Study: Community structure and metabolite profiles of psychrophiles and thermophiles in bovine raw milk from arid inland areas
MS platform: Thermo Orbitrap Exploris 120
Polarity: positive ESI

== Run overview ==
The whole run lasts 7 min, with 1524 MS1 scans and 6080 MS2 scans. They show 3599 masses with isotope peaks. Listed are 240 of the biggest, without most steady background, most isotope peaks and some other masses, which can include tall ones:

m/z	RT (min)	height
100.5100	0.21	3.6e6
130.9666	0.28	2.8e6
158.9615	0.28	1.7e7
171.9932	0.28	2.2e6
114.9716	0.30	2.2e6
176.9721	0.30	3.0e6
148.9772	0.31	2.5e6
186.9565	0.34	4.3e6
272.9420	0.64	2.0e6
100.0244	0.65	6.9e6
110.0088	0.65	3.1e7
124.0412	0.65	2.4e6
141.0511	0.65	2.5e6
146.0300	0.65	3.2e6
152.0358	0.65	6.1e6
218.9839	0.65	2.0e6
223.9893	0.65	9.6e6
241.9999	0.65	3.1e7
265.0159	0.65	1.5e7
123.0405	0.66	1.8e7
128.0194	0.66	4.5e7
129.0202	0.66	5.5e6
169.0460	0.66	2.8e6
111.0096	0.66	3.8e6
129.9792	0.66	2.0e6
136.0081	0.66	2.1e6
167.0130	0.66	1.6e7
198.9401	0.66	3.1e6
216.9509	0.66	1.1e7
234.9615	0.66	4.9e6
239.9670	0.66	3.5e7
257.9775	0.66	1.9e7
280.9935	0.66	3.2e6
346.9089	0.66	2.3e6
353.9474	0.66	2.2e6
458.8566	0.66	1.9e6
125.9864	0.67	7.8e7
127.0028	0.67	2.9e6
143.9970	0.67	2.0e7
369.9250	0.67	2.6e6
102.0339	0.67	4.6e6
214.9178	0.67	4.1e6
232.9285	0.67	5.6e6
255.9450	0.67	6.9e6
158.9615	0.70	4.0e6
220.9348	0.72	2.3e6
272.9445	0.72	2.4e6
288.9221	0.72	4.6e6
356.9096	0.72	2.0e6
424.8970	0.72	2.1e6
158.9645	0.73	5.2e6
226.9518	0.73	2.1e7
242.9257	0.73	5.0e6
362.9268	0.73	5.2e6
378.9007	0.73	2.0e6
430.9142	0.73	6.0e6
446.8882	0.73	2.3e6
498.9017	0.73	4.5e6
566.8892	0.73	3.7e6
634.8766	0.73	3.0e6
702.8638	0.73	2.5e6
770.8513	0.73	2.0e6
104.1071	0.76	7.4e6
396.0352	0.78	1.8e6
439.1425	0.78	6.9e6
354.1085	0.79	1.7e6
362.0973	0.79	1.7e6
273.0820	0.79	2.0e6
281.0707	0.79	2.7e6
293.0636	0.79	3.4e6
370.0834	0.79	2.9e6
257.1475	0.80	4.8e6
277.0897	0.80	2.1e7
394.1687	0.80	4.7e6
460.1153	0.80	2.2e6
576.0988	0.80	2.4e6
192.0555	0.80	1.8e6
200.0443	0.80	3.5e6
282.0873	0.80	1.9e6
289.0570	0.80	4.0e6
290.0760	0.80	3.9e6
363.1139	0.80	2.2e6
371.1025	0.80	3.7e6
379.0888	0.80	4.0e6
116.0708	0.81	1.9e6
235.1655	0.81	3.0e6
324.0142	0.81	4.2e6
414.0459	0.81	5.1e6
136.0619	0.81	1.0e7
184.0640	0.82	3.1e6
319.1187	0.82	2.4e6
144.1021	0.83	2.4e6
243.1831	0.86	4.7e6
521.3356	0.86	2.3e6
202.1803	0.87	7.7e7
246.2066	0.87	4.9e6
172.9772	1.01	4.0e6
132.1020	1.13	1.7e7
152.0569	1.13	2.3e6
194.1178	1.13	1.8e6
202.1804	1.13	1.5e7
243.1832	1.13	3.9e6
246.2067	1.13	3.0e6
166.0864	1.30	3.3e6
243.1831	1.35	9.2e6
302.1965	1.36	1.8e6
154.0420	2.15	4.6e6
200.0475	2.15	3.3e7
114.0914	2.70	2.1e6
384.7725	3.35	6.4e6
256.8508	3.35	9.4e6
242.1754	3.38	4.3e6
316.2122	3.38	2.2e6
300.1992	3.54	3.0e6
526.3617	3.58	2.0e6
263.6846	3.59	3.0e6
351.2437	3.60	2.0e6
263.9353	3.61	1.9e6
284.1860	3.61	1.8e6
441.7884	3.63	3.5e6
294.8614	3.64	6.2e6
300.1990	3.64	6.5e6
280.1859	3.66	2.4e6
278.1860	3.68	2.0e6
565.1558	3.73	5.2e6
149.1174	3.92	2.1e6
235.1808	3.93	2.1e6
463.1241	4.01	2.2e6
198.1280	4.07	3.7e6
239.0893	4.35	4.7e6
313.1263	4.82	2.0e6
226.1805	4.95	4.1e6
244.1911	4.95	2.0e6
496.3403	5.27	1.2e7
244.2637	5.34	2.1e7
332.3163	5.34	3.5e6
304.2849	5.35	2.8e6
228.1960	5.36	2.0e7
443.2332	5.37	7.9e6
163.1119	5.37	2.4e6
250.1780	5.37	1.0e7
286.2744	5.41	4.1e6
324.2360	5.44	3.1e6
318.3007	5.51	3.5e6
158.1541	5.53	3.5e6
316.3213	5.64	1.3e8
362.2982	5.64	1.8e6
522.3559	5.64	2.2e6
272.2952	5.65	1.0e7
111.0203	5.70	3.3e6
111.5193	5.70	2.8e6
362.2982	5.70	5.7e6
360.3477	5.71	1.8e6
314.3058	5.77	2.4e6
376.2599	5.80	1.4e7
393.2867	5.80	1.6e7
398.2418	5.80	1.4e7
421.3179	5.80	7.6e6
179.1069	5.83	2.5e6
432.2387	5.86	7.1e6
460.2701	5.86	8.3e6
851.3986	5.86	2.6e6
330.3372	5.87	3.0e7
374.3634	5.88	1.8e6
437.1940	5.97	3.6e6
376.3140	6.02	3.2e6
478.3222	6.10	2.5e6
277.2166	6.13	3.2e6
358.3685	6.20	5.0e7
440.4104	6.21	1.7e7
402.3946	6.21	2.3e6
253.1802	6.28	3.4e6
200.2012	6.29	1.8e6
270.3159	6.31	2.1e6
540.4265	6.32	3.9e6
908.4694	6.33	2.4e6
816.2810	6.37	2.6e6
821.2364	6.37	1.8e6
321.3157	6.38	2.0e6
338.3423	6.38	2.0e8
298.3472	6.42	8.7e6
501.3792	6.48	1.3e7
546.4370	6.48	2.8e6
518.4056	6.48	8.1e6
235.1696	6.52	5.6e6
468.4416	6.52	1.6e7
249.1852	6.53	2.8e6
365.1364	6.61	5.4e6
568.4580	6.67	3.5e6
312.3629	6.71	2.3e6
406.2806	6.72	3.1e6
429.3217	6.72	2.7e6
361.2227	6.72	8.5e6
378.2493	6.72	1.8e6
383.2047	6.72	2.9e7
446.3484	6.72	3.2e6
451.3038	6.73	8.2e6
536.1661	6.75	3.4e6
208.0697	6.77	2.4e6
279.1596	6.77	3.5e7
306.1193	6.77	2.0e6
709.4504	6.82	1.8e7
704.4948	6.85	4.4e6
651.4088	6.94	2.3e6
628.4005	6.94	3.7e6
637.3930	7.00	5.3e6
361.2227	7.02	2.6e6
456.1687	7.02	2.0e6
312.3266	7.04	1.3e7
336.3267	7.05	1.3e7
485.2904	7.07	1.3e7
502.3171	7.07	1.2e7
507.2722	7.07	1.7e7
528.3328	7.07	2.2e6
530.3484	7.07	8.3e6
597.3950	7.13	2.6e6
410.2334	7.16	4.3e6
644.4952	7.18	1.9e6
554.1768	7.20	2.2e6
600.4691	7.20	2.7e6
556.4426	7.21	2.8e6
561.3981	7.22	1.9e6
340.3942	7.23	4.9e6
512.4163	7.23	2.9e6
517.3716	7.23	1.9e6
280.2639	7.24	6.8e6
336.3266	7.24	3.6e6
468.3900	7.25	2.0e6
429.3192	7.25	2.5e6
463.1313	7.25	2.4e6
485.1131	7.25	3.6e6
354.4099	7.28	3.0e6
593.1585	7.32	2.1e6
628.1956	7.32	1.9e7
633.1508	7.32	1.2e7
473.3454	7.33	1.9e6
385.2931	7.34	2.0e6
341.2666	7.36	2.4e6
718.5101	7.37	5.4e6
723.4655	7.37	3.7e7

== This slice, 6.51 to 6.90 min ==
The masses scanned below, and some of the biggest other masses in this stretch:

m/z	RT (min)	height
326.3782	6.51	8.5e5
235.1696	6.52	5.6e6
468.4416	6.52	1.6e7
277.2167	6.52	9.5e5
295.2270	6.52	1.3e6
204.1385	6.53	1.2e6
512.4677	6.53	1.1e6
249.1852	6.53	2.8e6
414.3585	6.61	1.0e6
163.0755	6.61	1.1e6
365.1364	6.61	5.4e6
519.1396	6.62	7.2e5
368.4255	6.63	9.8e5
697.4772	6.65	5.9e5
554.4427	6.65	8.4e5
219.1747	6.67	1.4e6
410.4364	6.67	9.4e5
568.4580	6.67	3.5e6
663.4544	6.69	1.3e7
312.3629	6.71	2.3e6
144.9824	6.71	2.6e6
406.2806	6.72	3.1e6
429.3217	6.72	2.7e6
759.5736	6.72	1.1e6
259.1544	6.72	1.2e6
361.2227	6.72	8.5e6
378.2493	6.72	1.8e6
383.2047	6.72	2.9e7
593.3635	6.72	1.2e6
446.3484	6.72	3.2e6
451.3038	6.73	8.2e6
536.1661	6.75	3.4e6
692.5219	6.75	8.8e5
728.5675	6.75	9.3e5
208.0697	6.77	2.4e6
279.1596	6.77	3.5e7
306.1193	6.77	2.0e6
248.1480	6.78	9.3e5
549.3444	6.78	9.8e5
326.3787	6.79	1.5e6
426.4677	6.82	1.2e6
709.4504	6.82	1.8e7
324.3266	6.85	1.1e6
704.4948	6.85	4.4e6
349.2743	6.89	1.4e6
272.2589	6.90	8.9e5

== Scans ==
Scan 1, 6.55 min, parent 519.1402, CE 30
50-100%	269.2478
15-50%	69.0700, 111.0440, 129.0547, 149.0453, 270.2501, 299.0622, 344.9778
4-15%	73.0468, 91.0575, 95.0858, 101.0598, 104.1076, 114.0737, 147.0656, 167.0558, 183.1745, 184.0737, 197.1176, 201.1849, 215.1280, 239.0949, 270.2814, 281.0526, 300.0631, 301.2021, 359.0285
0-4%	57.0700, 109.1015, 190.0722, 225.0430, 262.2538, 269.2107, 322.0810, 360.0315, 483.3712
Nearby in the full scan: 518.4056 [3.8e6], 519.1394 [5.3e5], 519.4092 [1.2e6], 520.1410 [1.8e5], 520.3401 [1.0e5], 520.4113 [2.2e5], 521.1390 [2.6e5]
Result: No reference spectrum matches. Formula: undetermined. By mass alone: 129.0547 C6H9O3+, 111.0440 C6H7O2+, 104.1076 C5H14NO+, 101.0598 C5H9O2+, 69.0700 C5H9+. The spectrum may be mixed.

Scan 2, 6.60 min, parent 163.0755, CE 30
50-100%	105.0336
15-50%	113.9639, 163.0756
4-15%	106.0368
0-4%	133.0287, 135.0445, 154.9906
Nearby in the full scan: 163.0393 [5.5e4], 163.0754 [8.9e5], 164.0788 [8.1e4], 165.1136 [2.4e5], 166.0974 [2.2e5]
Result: Ion formula C10H11O2+; adduct and structure open.
Peak formulas, by exact mass:
105.0336 C7H5O+
163.0756 precursor
Chance of each structure for C10H10O2 [M+H]+:
Benzoylacetone, CC(=O)CC(=O)c1ccccc1, p=0.41
Allyl benzoate, C=CCOC(=O)c1ccccc1, p=0.10
other, p=0.49

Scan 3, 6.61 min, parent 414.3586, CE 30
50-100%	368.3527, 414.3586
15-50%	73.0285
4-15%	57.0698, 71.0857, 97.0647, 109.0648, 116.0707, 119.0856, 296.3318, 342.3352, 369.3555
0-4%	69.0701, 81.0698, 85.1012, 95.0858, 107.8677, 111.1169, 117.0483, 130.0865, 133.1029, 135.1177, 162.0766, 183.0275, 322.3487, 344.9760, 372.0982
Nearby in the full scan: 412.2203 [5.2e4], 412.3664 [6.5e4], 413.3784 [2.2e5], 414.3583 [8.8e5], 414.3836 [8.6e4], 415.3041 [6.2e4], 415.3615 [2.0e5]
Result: Ion formula C24H48NO4+; adduct and structure open.
Peak formulas, by exact mass:
57.0698 C4H9+
69.0701 C5H9+
71.0857 C5H11+
73.0285 C3H5O2+
85.1012 C6H13+
95.0858 C7H11+
97.0647 C6H9O+
109.0648 C7H9O+
116.0707 C5H10NO2+
119.0856 C9H11+
296.3318 C20H42N+
368.3527 C23H46NO2+
414.3586 precursor

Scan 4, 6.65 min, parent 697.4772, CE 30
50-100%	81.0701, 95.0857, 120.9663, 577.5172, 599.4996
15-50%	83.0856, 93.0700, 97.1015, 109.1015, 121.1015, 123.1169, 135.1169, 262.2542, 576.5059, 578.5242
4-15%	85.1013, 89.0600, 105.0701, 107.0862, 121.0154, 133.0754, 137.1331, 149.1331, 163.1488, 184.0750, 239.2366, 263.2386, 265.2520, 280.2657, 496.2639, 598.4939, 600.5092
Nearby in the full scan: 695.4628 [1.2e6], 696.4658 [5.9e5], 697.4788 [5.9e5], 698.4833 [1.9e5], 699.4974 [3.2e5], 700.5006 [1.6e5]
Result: Tentative composition C37H71NaO8P+. Another ion of the same compound would help confirm this.
Peak formulas, by exact mass:
81.0701 C6H9+
83.0856 C6H11+
85.1013 C6H13+
93.0700 C7H9+
95.0857 C7H11+
97.1015 C7H13+
105.0701 C8H9+
107.0862 C8H11+
109.1015 C8H13+
121.1015 C9H13+
123.1169 C9H15+
135.1169 C10H15+
137.1331 C10H17+
149.1331 C11H17+
163.1488 C12H19+
239.2366 C16H31O+
265.2520 C18H33O+
577.5172 C35H70NaO4+

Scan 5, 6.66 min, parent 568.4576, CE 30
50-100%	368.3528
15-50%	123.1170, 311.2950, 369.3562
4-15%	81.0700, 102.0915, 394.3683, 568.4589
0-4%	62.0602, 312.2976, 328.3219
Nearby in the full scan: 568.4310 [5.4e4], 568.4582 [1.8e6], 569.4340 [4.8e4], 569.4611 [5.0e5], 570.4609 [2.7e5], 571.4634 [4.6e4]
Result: Ion formula C33H62NO6+; adduct and structure open. Likely class: Fatty Acyls.
Peak formulas, by exact mass:
81.0700 C6H9+
102.0915 C5H12NO+
123.1170 C9H15+
311.2950 C20H39O2+
368.3528 C23H46NO2+
394.3683 C25H48NO2+
568.4589 precursor

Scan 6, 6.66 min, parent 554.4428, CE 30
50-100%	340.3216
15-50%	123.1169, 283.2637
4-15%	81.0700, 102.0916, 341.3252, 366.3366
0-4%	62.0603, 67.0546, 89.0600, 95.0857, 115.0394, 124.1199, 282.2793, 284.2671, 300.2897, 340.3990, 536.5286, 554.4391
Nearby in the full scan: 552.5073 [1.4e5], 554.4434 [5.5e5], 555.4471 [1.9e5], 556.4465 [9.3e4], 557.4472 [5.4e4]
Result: Ion formula C32H60NO6+; adduct and structure open.
Peak formulas, by exact mass:
81.0700 C6H9+
102.0916 C5H12NO+
123.1169 C9H15+
283.2637 C18H35O2+
340.3216 C21H42NO2+
366.3366 C23H44NO2+
554.4391 precursor

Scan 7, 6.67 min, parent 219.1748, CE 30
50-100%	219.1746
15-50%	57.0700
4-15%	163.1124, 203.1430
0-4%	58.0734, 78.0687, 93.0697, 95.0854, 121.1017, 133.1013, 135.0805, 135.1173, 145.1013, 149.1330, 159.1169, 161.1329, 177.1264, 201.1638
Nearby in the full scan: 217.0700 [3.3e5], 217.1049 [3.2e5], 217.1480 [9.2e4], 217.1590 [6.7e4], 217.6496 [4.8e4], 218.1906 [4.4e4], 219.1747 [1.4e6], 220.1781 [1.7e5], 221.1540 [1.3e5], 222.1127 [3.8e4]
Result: Ion formula C15H23O+; adduct and structure open.
Peak formulas, by exact mass:
57.0700 C4H9+
93.0697 C7H9+
95.0854 C7H11+
121.1017 C9H13+
133.1013 C10H13+
135.0805 C9H11O+
135.1173 C10H15+
145.1013 C11H13+
149.1330 C11H17+
159.1169 C12H15+
161.1329 C12H17+
163.1124 C11H15O+
203.1430 C14H19O+
219.1746 precursor

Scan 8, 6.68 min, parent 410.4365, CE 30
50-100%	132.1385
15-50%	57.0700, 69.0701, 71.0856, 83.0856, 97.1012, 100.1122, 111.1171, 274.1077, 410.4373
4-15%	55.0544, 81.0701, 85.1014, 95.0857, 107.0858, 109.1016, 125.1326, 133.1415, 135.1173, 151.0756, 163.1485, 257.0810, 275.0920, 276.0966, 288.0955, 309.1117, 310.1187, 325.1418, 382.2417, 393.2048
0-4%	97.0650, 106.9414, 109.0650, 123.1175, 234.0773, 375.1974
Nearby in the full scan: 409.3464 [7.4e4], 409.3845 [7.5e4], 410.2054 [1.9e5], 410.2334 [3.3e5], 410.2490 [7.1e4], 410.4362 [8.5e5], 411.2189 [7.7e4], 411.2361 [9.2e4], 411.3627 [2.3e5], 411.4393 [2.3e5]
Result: Likely formula C27H55NO ([M+H]+, ion C27H56NO+).
Peak formulas, by exact mass:
55.0544 C4H7+
57.0700 C4H9+
69.0701 C5H9+
71.0856 C5H11+
81.0701 C6H9+
83.0856 C6H11+
85.1014 C6H13+
95.0857 C7H11+
97.1012 C7H13+
100.1122 C6H14N+
107.0858 C8H11+
109.1016 C8H13+
111.1171 C8H15+
125.1326 C9H17+
132.1385 C7H18NO+
135.1173 C10H15+
163.1485 C12H19+
410.4373 precursor

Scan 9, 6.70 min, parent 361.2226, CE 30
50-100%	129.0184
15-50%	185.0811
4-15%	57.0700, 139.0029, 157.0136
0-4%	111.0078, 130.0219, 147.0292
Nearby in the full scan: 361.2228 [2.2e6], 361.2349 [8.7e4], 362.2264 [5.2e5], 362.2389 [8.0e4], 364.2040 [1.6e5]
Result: Tributyl citrate, C18H32O7, [M+H]+, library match (level 2). SMILES CCCCOC(=O)CC(O)(CC(=O)OCCCC)C(=O)OCCCC.
Peak formulas, by exact mass:
57.0700 C4H9+ from *CCCC
111.0078 C5H3O3+
129.0184 C5H5O4+
157.0136 C6H5O5+
185.0811 C9H13O4+

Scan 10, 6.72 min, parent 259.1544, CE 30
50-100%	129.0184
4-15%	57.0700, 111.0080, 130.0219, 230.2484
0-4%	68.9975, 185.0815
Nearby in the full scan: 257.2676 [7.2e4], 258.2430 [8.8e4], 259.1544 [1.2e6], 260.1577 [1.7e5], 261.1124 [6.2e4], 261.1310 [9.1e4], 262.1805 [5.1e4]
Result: Likely formula C13H22O5 ([M+H]+, ion C13H23O5+).
Peak formulas, by exact mass:
57.0700 C4H9+
111.0080 C5H3O3+
129.0184 C5H5O4+
Chance of each structure for C13H22O5 [M+H]+:
bis(2-methylpropyl) 3-oxopentanedioate, CC(C)COC(=O)CC(=O)CC(=O)OCC(C)C, p=0.13
dibutyl 3-oxopentanedioate, CCCCOC(=O)CC(=O)CC(=O)OCCCC, p=0.08
dibutyl 2-acetylpropanedioate, CCCCOC(=O)C(C(C)=O)C(=O)OCCCC, p=0.06
bis(2-methylpropyl) 2-acetylpropanedioate, CC(=O)C(C(=O)OCC(C)C)C(=O)OCC(C)C, p=0.05
other, p=0.68

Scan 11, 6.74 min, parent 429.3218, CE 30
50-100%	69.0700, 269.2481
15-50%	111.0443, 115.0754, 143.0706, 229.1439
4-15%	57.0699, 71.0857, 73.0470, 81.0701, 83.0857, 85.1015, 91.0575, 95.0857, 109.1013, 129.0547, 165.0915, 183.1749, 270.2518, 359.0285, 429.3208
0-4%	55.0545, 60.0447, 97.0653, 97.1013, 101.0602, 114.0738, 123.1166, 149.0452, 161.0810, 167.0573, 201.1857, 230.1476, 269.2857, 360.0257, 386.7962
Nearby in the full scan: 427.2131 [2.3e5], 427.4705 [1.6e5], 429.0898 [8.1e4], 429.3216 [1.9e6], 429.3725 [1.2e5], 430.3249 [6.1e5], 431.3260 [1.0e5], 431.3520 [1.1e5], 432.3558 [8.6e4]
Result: Likely formula C24H44O6 ([M+H]+, ion C24H45O6+).
Peak formulas, by exact mass:
57.0699 C4H9+
69.0700 C5H9+
71.0857 C5H11+
81.0701 C6H9+
83.0857 C6H11+
85.1015 C6H13+
95.0857 C7H11+
109.1013 C8H13+
111.0443 C6H7O2+
115.0754 C6H11O2+
129.0547 C6H9O3+
143.0706 C7H11O3+
165.0915 C10H13O2+
183.1749 C12H23O+
229.1439 C12H21O4+
269.2481 C17H33O2+
429.3208 precursor

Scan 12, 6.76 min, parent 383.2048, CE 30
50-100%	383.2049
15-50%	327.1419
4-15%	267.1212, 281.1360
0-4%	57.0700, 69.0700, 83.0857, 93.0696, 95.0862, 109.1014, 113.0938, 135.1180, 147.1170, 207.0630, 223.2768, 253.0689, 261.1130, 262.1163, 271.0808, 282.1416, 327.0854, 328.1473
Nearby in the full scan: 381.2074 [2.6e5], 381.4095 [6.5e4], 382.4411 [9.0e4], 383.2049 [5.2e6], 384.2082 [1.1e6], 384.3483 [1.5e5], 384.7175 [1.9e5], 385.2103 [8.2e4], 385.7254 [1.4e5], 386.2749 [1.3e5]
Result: Appears at about the same time as scan 9, and together they fit one molecule, C18H32O7, as [M+H]+ there and [M+Na]+ here. Likely Tributyl citrate, CCCCOC(=O)CC(O)(CC(=O)OCCCC)C(=O)OCCCC (C18H32O7, [M+Na]+). Likely class: Carboxylic acids and derivatives.
Peak formulas, by exact mass:
57.0700 C4H9+ from *CCCC
109.1014 C8H13+
147.1170 C11H15+
207.0630 C9H12NaO4+
267.1212 C12H20NaO5+
281.1360 C13H22NaO5+
327.1419 C14H24NaO7+
383.2049 precursor
Chance of each structure for C18H32O7 [M+Na]+:
Tributyl citrate, CCCCOC(=O)CC(O)(CC(=O)OCCCC)C(=O)OCCCC, p=0.86
tris(2-methylpropyl) 2-hydroxypropane-1,2,3-tricarboxylate, CC(C)COC(=O)CC(O)(CC(=O)OCC(C)C)C(=O)OCC(C)C, p=0.06
other, p=0.08

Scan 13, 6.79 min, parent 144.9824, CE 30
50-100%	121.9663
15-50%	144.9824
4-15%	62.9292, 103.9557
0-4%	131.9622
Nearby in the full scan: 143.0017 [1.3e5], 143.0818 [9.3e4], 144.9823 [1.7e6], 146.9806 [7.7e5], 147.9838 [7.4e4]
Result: Likely inorganic or metal-containing ion.

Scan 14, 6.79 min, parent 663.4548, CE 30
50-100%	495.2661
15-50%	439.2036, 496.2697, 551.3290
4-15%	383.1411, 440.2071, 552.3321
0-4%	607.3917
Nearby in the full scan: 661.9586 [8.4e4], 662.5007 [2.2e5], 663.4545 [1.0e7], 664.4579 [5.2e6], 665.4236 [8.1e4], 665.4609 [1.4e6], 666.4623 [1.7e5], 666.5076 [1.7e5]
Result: Likely Tris(2,4-di-tert-butylphenyl)phosphate, CC(C)(C)c1ccc(OP(=O)(Oc2ccc(C(C)(C)C)cc2C(C)(C)C)Oc2ccc(C(C)(C)C)cc2C(C)(C)C)c(C(C)(C)C)c1 (C42H63O4P, [M+H]+). Likely class: Organic phosphoric acids and derivatives.
Peak formulas, by exact mass:
383.1411 C22H24O4P+
439.2036 C26H32O4P+
495.2661 C30H40O4P+
551.3290 C34H48O4P+
Chance of each structure for C42H63O4P [M+H]+:
Tris(2,4-di-tert-butylphenyl)phosphate, CC(C)(C)c1ccc(OP(=O)(Oc2ccc(C(C)(C)C)cc2C(C)(C)C)Oc2ccc(C(C)(C)C)cc2C(C)(C)C)c(C(C)(C)C)c1, p=0.83
other, p=0.17

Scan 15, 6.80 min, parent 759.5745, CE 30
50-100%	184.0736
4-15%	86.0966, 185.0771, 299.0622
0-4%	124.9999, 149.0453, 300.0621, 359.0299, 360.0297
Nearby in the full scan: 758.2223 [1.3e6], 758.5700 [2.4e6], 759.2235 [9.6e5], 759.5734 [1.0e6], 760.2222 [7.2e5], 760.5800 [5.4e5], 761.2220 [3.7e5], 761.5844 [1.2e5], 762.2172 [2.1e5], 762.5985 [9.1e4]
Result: Likely the lipid PC 34:2 (C42H80NO8P, [M+H]+). What was isolated is the M+1 isotope of that ion. The spectrum may be mixed.

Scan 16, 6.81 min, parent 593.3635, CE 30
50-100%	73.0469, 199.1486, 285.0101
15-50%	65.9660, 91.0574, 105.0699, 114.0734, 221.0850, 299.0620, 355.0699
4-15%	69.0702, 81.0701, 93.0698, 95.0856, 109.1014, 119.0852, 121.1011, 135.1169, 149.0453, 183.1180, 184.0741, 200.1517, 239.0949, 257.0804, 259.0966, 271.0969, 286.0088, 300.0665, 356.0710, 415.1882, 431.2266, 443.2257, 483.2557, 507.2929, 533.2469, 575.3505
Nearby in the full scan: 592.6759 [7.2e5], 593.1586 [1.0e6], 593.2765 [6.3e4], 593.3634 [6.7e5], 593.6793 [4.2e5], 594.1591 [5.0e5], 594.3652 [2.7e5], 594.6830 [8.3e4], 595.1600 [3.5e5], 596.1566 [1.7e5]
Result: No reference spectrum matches. Formula: undetermined. By mass alone: 135.1169 C10H15+, 121.1011 C9H13+, 109.1014 C8H13+, 105.0699 C8H9+, 95.0856 C7H11+, 93.0698 C7H9+, 81.0701 C6H9+, 69.0702 C5H9+. The spectrum may be mixed.

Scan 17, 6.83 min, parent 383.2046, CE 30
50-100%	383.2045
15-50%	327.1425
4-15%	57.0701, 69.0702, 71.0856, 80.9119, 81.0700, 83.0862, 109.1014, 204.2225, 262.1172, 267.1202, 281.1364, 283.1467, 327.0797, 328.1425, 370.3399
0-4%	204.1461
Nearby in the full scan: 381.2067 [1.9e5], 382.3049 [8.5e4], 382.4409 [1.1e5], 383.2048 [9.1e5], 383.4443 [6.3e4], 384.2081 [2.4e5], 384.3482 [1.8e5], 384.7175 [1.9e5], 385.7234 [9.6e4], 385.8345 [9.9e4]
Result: Appears at about the same time as scan 9, and together they fit one molecule, C18H32O7, as [M+H]+ there and [M+Na]+ here. Likely Tributyl citrate, CCCCOC(=O)CC(O)(CC(=O)OCCCC)C(=O)OCCCC (C18H32O7, [M+Na]+).
Peak formulas, by exact mass:
57.0701 C4H9+ from *CCCC
69.0702 C5H9+
71.0856 C5H11+
81.0700 C6H9+
83.0862 C6H11+
109.1014 C8H13+
267.1202 C12H20NaO5+
281.1364 C13H22NaO5+
327.1425 C14H24NaO7+
383.2045 precursor
Chance of each structure for C18H32O7 [M+Na]+:
Tributyl citrate, CCCCOC(=O)CC(O)(CC(=O)OCCCC)C(=O)OCCCC, p=0.71
other, p=0.29

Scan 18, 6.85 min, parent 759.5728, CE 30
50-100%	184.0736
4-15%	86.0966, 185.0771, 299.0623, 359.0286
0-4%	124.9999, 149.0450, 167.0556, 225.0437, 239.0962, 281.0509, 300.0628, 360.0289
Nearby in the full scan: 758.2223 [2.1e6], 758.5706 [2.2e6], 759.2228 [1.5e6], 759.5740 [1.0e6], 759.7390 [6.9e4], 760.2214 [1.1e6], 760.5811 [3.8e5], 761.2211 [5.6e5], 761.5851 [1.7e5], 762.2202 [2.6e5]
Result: Likely the lipid PC 34:2 (C42H80NO8P, [M+H]+). What was isolated is the M+1 isotope of that ion. The spectrum may be mixed.

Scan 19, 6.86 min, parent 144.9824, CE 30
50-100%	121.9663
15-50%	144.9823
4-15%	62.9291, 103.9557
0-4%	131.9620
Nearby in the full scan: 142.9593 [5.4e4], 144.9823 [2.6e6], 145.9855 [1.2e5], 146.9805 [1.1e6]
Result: Likely inorganic or metal-containing ion.

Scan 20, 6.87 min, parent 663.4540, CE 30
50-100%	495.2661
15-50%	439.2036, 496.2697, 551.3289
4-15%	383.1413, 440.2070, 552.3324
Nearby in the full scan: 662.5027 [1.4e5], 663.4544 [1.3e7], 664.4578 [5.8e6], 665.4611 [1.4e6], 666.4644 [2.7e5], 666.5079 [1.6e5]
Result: Likely Tris(2,4-di-tert-butylphenyl)phosphate, CC(C)(C)c1ccc(OP(=O)(Oc2ccc(C(C)(C)C)cc2C(C)(C)C)Oc2ccc(C(C)(C)C)cc2C(C)(C)C)c(C(C)(C)C)c1 (C42H63O4P, [M+H]+). Likely class: Organic phosphoric acids and derivatives.
Peak formulas, by exact mass:
383.1413 C22H24O4P+
439.2036 C26H32O4P+
495.2661 C30H40O4P+
551.3289 C34H48O4P+
Chance of each structure for C42H63O4P [M+H]+:
Tris(2,4-di-tert-butylphenyl)phosphate, CC(C)(C)c1ccc(OP(=O)(Oc2ccc(C(C)(C)C)cc2C(C)(C)C)Oc2ccc(C(C)(C)C)cc2C(C)(C)C)c(C(C)(C)C)c1, p=0.83
other, p=0.17

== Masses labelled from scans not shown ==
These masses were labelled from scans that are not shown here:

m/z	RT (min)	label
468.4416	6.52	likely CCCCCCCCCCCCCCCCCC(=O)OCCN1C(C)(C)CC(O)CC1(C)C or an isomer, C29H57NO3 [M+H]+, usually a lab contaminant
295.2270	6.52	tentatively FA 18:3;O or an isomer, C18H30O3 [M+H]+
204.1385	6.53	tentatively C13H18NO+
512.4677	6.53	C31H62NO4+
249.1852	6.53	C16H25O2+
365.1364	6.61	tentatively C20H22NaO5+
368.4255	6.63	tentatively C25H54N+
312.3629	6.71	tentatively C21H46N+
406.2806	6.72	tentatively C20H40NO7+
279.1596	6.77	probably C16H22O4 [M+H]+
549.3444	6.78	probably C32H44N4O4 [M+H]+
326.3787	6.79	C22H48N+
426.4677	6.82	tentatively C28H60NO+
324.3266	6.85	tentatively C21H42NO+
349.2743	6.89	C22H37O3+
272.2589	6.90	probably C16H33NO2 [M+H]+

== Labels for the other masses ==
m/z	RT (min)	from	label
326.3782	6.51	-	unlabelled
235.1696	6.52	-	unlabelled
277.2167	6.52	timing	probably [M+H-H2O]+ of the molecule that gives 295.2270 (tentatively FA 18:3;O or an isomer)
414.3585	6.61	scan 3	C24H48NO4+
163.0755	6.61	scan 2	C10H11O2+
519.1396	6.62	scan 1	unlabelled
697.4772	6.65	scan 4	tentatively C37H71NaO8P+
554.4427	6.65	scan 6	C32H60NO6+
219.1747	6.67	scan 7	C15H23O+
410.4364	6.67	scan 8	probably C27H55NO [M+H]+
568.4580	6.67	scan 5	C33H62NO6+
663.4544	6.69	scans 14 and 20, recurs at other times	likely Tris(2,4-di-tert-butylphenyl)phosphate, C42H63O4P [M+H]+, usually a lab contaminant (perhaps background, or a peak's tail)
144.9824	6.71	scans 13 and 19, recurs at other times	probably an inorganic or metal-containing ion (perhaps background, or a peak's tail)
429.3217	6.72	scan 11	probably C24H44O6 [M+H]+
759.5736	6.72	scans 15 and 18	perhaps an isotope peak of C42H81NO8P+
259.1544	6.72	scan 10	probably C13H22O5 [M+H]+
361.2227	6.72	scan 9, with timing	probably [M+H]+ of the molecule that gives 383.2047 (likely Tributyl citrate), usually a lab contaminant
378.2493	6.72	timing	probably [M+NH4]+ of the molecule that gives 383.2047 (likely Tributyl citrate), usually a lab contaminant
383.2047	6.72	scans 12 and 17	likely Tributyl citrate, C18H32O7 [M+Na]+, usually a lab contaminant
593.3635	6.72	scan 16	unlabelled
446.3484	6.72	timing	probably [M+NH4]+ of the molecule that gives 429.3217 (C24H44O6)
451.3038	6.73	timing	probably [M+Na]+ of the molecule that gives 429.3217 (C24H44O6)
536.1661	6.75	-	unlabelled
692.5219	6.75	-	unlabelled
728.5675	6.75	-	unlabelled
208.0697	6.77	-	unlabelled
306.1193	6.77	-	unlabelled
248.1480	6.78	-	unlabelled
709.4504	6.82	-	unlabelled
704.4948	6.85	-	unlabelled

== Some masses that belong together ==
- At 6.52 min, 2 masses probably come from one molecule, tentatively FA 18:3;O or an isomer (C18H30O3): 295.2270 [M+H]+ and 277.2167 [M+H-H2O]+.
- At 6.72 min, 3 masses probably come from one molecule, C24H44O6: 429.3217 [M+H]+, 451.3038 [M+Na]+ and 446.3484 [M+NH4]+.
- At 6.72 min, 3 masses probably come from one molecule, likely Tributyl citrate (C18H32O7), usually a lab contaminant: 383.2047 [M+Na]+, 361.2227 [M+H]+ and 378.2493 [M+NH4]+.